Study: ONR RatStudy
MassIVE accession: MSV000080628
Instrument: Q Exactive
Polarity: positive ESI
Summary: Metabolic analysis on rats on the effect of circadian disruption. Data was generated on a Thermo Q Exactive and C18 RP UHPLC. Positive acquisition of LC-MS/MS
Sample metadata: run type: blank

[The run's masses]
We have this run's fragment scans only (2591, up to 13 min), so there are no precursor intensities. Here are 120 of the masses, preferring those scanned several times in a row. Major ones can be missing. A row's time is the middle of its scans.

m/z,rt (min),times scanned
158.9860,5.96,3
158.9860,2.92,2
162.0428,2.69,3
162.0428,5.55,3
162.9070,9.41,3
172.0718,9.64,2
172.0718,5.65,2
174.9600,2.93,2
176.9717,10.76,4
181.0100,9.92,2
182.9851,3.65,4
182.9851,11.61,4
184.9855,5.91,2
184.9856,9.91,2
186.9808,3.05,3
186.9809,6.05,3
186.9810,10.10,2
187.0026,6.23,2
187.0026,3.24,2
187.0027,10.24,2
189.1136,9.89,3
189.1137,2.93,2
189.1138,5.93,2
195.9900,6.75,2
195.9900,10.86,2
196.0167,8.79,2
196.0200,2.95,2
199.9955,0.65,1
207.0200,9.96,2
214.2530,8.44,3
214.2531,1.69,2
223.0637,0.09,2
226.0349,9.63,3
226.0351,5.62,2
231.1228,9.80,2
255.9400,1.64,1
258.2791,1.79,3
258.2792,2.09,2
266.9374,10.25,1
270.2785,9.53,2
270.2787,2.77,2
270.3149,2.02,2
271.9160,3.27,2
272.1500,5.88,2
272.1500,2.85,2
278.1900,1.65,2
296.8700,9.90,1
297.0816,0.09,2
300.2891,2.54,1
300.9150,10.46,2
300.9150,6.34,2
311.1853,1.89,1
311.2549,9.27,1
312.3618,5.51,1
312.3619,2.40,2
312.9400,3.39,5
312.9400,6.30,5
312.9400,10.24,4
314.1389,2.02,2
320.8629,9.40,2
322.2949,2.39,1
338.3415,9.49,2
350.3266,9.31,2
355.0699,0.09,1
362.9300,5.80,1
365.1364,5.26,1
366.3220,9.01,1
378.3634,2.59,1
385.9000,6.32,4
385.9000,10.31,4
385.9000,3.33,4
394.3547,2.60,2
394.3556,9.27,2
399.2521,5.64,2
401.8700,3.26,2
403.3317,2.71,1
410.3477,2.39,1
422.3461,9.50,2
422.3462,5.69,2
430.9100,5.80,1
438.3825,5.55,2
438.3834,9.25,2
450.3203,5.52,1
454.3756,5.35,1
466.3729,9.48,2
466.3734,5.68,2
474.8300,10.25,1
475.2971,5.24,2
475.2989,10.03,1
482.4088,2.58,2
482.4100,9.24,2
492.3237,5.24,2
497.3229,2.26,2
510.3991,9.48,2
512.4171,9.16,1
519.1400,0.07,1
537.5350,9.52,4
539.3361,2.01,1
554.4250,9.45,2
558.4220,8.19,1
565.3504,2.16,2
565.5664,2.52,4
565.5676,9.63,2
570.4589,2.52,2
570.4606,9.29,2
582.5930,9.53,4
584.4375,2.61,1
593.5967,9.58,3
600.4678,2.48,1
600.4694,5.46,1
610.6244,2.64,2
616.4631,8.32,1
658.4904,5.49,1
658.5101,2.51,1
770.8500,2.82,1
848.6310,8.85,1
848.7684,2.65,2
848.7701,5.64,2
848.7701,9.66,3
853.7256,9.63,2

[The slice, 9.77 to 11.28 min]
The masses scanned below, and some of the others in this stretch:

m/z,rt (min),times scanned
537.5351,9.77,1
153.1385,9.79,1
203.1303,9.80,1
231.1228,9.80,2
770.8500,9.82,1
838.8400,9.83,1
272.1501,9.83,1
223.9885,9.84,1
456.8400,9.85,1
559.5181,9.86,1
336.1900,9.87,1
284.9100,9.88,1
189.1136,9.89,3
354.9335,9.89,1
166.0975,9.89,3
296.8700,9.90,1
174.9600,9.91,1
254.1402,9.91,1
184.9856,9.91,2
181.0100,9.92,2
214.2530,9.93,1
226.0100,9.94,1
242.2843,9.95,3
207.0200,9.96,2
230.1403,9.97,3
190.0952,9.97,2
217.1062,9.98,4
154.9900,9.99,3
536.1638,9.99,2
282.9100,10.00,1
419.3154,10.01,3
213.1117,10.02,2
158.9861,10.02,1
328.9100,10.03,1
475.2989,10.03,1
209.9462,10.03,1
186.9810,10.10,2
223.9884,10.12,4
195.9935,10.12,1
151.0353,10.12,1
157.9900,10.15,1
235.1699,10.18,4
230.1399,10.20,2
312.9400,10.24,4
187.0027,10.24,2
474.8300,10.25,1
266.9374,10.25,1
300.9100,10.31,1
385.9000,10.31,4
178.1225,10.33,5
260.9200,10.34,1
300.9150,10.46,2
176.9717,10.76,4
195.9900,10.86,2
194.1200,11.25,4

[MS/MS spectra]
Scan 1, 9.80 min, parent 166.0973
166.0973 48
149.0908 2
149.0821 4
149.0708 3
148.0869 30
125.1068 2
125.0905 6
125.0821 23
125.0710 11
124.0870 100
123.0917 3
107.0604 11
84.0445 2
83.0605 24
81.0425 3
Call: Composition C8H12N3O+; not identified further. Estimated probability 0.99.
Peak assignments: 83.0605: C4H7N2+ (C4H5NO lost) | 107.0604: C6H7N2+ (C2H5NO lost) | 124.0870: C6H10N3+ (C2H2O lost) | 125.0710: C6H9N2O+ (C2H3N lost) | 148.0869: C8H10N3+ (H2O lost) | 166.0973: precursor

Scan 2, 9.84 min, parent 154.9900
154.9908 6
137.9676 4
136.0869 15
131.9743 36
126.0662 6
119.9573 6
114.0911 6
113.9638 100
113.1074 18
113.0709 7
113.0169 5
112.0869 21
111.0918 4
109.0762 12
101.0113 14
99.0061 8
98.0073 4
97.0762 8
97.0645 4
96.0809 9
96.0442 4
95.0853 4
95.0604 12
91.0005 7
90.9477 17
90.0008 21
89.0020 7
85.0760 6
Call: Reads as iron adduct ion (FeC4H7N2O+). Estimated probability 0.96.

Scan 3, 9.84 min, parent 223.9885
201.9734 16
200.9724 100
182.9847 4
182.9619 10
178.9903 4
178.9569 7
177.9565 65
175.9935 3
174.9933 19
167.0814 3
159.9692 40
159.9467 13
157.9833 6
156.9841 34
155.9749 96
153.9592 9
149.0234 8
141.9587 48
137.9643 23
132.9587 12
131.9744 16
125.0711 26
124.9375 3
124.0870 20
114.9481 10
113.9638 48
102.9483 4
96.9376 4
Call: Likely inorganic or metal-containing ion. Estimated probability 0.80.

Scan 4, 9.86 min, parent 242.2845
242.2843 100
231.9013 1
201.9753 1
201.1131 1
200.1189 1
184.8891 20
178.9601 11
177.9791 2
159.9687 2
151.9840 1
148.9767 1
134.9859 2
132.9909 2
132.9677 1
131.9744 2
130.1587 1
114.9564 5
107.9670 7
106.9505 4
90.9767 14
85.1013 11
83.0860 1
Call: Composition C16H36N+; not identified further.

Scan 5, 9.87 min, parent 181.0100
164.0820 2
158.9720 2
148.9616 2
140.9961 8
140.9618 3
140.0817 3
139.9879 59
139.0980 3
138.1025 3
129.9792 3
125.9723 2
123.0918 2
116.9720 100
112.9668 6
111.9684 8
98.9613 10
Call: Likely inorganic or metal-containing ion. This scan alone may not settle the call. Estimated probability 0.78.

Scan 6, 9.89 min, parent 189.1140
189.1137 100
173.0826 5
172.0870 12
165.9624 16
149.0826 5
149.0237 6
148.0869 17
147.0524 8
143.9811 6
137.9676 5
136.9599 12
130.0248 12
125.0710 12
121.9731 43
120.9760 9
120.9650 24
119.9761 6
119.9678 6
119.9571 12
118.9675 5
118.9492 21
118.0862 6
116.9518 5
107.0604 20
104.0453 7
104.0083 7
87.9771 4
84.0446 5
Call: Best ion formula, uncertain: C10H13N4+. This scan alone may not settle the call.

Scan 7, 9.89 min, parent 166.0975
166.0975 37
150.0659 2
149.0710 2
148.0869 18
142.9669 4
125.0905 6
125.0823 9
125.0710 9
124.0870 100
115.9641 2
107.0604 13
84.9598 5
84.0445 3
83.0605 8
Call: Likely formula C8H11N3O ([M+H]+, ion C8H12N3O+). Estimated probability 0.87.
Structure candidates for C8H11N3O [M+H]+, most likely first: N-(2,5-dimethylpyrimidin-4-yl)acetamide, CC(=O)Nc1nc(C)ncc1C (in silico) 0.09 | CC(=O)Nc1cnc(C)nc1C (in silico) 0.04 | CC(=O)Nc1nc(C)cnc1C (in silico) 0.04 | something else 0.83
Peak assignments: 83.0605: C4H7N2+ (C4H5NO lost) | 107.0604: C6H7N2+ (C2H5NO lost) | 124.0870: C6H10N3+ (C2H2O lost) | 125.0710: C6H9N2O+ (C2H3N lost) | 148.0869: C8H10N3+ (H2O lost) | 166.0975: precursor

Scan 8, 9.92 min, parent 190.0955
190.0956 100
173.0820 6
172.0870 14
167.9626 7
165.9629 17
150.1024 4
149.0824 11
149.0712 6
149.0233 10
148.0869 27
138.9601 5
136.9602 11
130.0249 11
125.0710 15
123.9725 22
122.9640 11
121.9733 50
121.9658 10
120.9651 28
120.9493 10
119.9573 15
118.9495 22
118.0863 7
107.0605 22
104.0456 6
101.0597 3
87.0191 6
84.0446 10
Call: Not annotated.

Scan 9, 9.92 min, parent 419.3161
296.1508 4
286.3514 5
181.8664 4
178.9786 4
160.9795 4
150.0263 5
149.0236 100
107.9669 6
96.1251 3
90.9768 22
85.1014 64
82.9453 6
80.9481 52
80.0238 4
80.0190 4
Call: Likely formula C26H42O4 ([M+H]+, ion C26H43O4+). Estimated probability 0.92. Class: Benzene and substituted derivatives. This scan alone may not settle the call.
Peak assignments: 85.1014: C6H13+ | 149.0236: C8H5O3+

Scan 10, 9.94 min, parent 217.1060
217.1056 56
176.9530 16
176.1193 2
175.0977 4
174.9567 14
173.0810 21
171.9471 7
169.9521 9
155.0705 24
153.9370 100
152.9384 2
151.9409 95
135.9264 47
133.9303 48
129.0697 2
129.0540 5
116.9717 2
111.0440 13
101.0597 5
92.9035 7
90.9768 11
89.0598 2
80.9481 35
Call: Likely inorganic or metal-containing ion. Estimated probability 0.80.

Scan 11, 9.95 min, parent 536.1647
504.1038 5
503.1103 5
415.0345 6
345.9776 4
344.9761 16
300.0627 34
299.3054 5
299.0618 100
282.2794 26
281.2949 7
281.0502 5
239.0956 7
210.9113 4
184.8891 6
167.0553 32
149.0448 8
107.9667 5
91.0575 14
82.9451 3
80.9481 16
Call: Likely siloxane background ion. Estimated probability 0.95.

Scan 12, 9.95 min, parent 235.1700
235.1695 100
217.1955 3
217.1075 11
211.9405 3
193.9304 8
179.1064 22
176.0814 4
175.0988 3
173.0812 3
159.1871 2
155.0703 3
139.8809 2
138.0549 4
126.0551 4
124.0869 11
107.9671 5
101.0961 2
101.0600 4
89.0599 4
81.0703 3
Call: Likely formula C15H22O2 ([M+H]+, ion C15H23O2+).

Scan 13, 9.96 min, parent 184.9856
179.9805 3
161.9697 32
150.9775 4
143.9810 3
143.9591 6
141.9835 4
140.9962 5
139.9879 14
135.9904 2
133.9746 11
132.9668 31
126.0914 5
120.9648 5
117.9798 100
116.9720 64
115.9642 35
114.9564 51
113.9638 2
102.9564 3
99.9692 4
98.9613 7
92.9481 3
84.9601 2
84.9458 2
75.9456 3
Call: Likely inorganic or metal-containing ion. Estimated probability 0.80.

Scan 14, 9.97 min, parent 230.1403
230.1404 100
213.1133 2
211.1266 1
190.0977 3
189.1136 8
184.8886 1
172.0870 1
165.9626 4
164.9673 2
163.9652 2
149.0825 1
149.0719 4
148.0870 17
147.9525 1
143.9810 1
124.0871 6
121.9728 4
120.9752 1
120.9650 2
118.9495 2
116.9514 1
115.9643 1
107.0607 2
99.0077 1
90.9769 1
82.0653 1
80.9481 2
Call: Composition C12H16N5+; not identified further. Estimated probability 0.91. Class: Diazines. This scan alone may not settle the call.
Peak assignments: 82.0653: C5H8N+ | 107.0607: C6H7N2+ | 124.0871: C6H10N3+ | 148.0870: C8H10N3+ (C4H6N2 lost) | 149.0825: C7H9N4+ (C5H7N lost) | 172.0870: C10H10N3+ (C2H6N2 lost) | 189.1136: C10H13N4+ (C2H3N lost) | 213.1133: C12H13N4+ (NH3 lost) | 230.1404: precursor

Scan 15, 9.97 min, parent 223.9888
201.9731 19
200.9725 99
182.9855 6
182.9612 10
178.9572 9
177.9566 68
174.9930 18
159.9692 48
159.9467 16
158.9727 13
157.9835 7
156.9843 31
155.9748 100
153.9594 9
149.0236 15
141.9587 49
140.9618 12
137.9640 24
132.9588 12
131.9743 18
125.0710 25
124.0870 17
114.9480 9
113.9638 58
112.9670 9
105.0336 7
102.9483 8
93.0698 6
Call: Likely inorganic or metal-containing ion. Estimated probability 0.80.

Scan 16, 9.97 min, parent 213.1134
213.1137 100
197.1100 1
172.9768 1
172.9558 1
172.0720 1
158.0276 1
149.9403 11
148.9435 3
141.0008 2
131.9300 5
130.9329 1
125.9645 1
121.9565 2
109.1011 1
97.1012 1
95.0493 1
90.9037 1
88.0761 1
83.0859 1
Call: Likely inorganic or metal-containing ion. This scan alone may not settle the call. Estimated probability 0.78.

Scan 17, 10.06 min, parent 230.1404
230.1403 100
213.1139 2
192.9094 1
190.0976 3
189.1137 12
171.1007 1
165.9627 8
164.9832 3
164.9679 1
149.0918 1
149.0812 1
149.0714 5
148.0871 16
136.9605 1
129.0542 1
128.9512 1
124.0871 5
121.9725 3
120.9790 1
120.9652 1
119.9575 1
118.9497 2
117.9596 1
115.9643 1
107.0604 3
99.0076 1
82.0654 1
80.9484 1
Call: Composition C12H16N5+; not identified further. Estimated probability 0.93.
Peak assignments: 82.0654: C5H8N+ | 107.0604: C6H7N2+ | 124.0871: C6H10N3+ | 148.0871: C8H10N3+ (C4H6N2 lost) | 189.1137: C10H13N4+ (C2H3N lost) | 213.1139: C12H13N4+ (NH3 lost) | 230.1403: precursor

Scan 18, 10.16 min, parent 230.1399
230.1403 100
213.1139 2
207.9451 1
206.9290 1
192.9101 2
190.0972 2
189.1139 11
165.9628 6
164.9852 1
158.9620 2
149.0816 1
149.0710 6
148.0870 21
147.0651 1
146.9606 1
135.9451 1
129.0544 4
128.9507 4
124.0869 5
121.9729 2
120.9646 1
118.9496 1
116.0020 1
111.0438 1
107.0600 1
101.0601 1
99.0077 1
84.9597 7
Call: Composition C12H16N5+; not identified further. Estimated probability 0.93. Class: Diazines.
Peak assignments: 107.0600: C6H7N2+ | 124.0869: C6H10N3+ | 148.0870: C8H10N3+ (C4H6N2 lost) | 149.0816: C7H9N4+ (C5H7N lost) | 189.1139: C10H13N4+ (C2H3N lost) | 213.1139: C12H13N4+ (NH3 lost) | 230.1403: precursor

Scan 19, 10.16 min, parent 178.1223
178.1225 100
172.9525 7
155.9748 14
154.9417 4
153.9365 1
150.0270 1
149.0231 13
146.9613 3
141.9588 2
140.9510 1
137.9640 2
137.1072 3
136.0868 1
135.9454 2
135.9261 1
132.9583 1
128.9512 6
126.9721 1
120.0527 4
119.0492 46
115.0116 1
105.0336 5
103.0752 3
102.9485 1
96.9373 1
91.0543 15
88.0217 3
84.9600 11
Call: Composition C11H16NO+; not identified further. Estimated probability 0.99.
Peak assignments: 91.0543: C7H7+ (C4H9NO lost) | 105.0336: C7H5O+ (C4H11N lost) | 119.0492: C8H7O+ (C3H9N lost) | 178.1225: precursor

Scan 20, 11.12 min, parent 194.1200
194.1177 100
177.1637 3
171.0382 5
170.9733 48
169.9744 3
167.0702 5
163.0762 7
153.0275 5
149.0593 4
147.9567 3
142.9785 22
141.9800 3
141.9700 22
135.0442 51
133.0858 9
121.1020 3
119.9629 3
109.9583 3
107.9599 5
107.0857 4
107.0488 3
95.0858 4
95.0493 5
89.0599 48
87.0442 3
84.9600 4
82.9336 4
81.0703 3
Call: Composition C11H16NO2+; not identified further. Estimated probability 0.92.
Peak assignments: 81.0703: C6H9+ | 87.0442: C4H7O2+ | 95.0493: C6H7O+ (C5H9NO lost) | 95.0858: C7H11+ (C4H5NO2 lost) | 107.0488: C7H7O+ (C4H9NO lost) | 107.0857: C8H11+ (C3H5NO2 lost) | 121.1020: C9H13+ (C2H3NO2 lost) | 135.0442: C8H7O2+ (C3H9N lost) | 149.0593: C9H9O2+ (C2H7N lost) | 163.0762: C10H11O2+ (CH5N lost) | 194.1177: precursor

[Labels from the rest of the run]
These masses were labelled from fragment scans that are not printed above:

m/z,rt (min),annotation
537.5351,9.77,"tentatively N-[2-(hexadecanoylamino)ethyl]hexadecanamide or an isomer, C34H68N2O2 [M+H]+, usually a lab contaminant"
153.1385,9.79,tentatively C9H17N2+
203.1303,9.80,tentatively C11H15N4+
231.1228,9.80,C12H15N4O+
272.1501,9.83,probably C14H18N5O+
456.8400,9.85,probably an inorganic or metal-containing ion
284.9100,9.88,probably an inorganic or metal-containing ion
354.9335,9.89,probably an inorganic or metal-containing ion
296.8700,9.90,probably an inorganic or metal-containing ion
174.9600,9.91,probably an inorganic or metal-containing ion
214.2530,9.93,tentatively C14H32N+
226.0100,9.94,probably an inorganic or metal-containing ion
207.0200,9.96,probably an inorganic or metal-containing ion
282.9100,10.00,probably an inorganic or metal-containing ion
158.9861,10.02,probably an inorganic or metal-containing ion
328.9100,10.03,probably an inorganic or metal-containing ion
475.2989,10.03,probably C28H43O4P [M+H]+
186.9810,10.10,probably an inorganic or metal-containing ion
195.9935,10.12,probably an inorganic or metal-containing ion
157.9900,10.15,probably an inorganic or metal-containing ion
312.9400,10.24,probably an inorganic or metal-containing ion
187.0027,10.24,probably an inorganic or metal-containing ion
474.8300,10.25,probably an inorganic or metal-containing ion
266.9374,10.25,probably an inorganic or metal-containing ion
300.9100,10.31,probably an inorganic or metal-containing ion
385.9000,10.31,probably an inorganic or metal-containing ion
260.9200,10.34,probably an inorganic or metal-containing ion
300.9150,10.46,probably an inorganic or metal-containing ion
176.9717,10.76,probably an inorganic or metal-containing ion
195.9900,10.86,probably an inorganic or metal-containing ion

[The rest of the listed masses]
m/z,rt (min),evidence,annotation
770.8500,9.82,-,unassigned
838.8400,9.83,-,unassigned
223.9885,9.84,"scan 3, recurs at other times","probably an inorganic or metal-containing ion (perhaps background, or a peak's tail)"
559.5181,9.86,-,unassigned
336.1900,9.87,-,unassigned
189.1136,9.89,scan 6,tentatively C10H13N4+
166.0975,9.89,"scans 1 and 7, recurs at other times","probably C8H11N3O [M+H]+ (perhaps background, or a peak's tail)"
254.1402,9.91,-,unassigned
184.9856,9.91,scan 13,probably an inorganic or metal-containing ion
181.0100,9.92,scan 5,probably an inorganic or metal-containing ion
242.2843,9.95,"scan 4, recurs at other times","probably C16H36N+ (perhaps background, or a peak's tail)"
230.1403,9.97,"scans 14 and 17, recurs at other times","probably C12H16N5+ (perhaps background, or a peak's tail)"
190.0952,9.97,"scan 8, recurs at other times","unassigned (perhaps background, or a peak's tail)"
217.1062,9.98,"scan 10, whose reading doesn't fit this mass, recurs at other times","unassigned (perhaps background, or a peak's tail)"
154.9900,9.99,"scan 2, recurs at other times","probably an iron adduct ion (perhaps background, or a peak's tail)"
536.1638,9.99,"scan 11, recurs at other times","probably a siloxane background ion (perhaps background, or a peak's tail)"
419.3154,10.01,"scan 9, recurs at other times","probably C26H42O4 [M+H]+ (perhaps background, or a peak's tail)"
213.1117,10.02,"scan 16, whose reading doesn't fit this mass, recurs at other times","unassigned (perhaps background, or a peak's tail)"
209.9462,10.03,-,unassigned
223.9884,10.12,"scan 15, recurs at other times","probably an inorganic or metal-containing ion (perhaps background, or a peak's tail)"
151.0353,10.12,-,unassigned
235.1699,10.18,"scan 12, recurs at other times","probably C15H22O2 [M+H]+ (perhaps background, or a peak's tail)"
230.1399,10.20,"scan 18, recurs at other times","C12H16N5+ (perhaps background, or a peak's tail)"
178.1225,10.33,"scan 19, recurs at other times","C11H16NO+ (perhaps background, or a peak's tail)"
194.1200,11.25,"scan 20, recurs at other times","C11H16NO2+ (perhaps background, or a peak's tail)"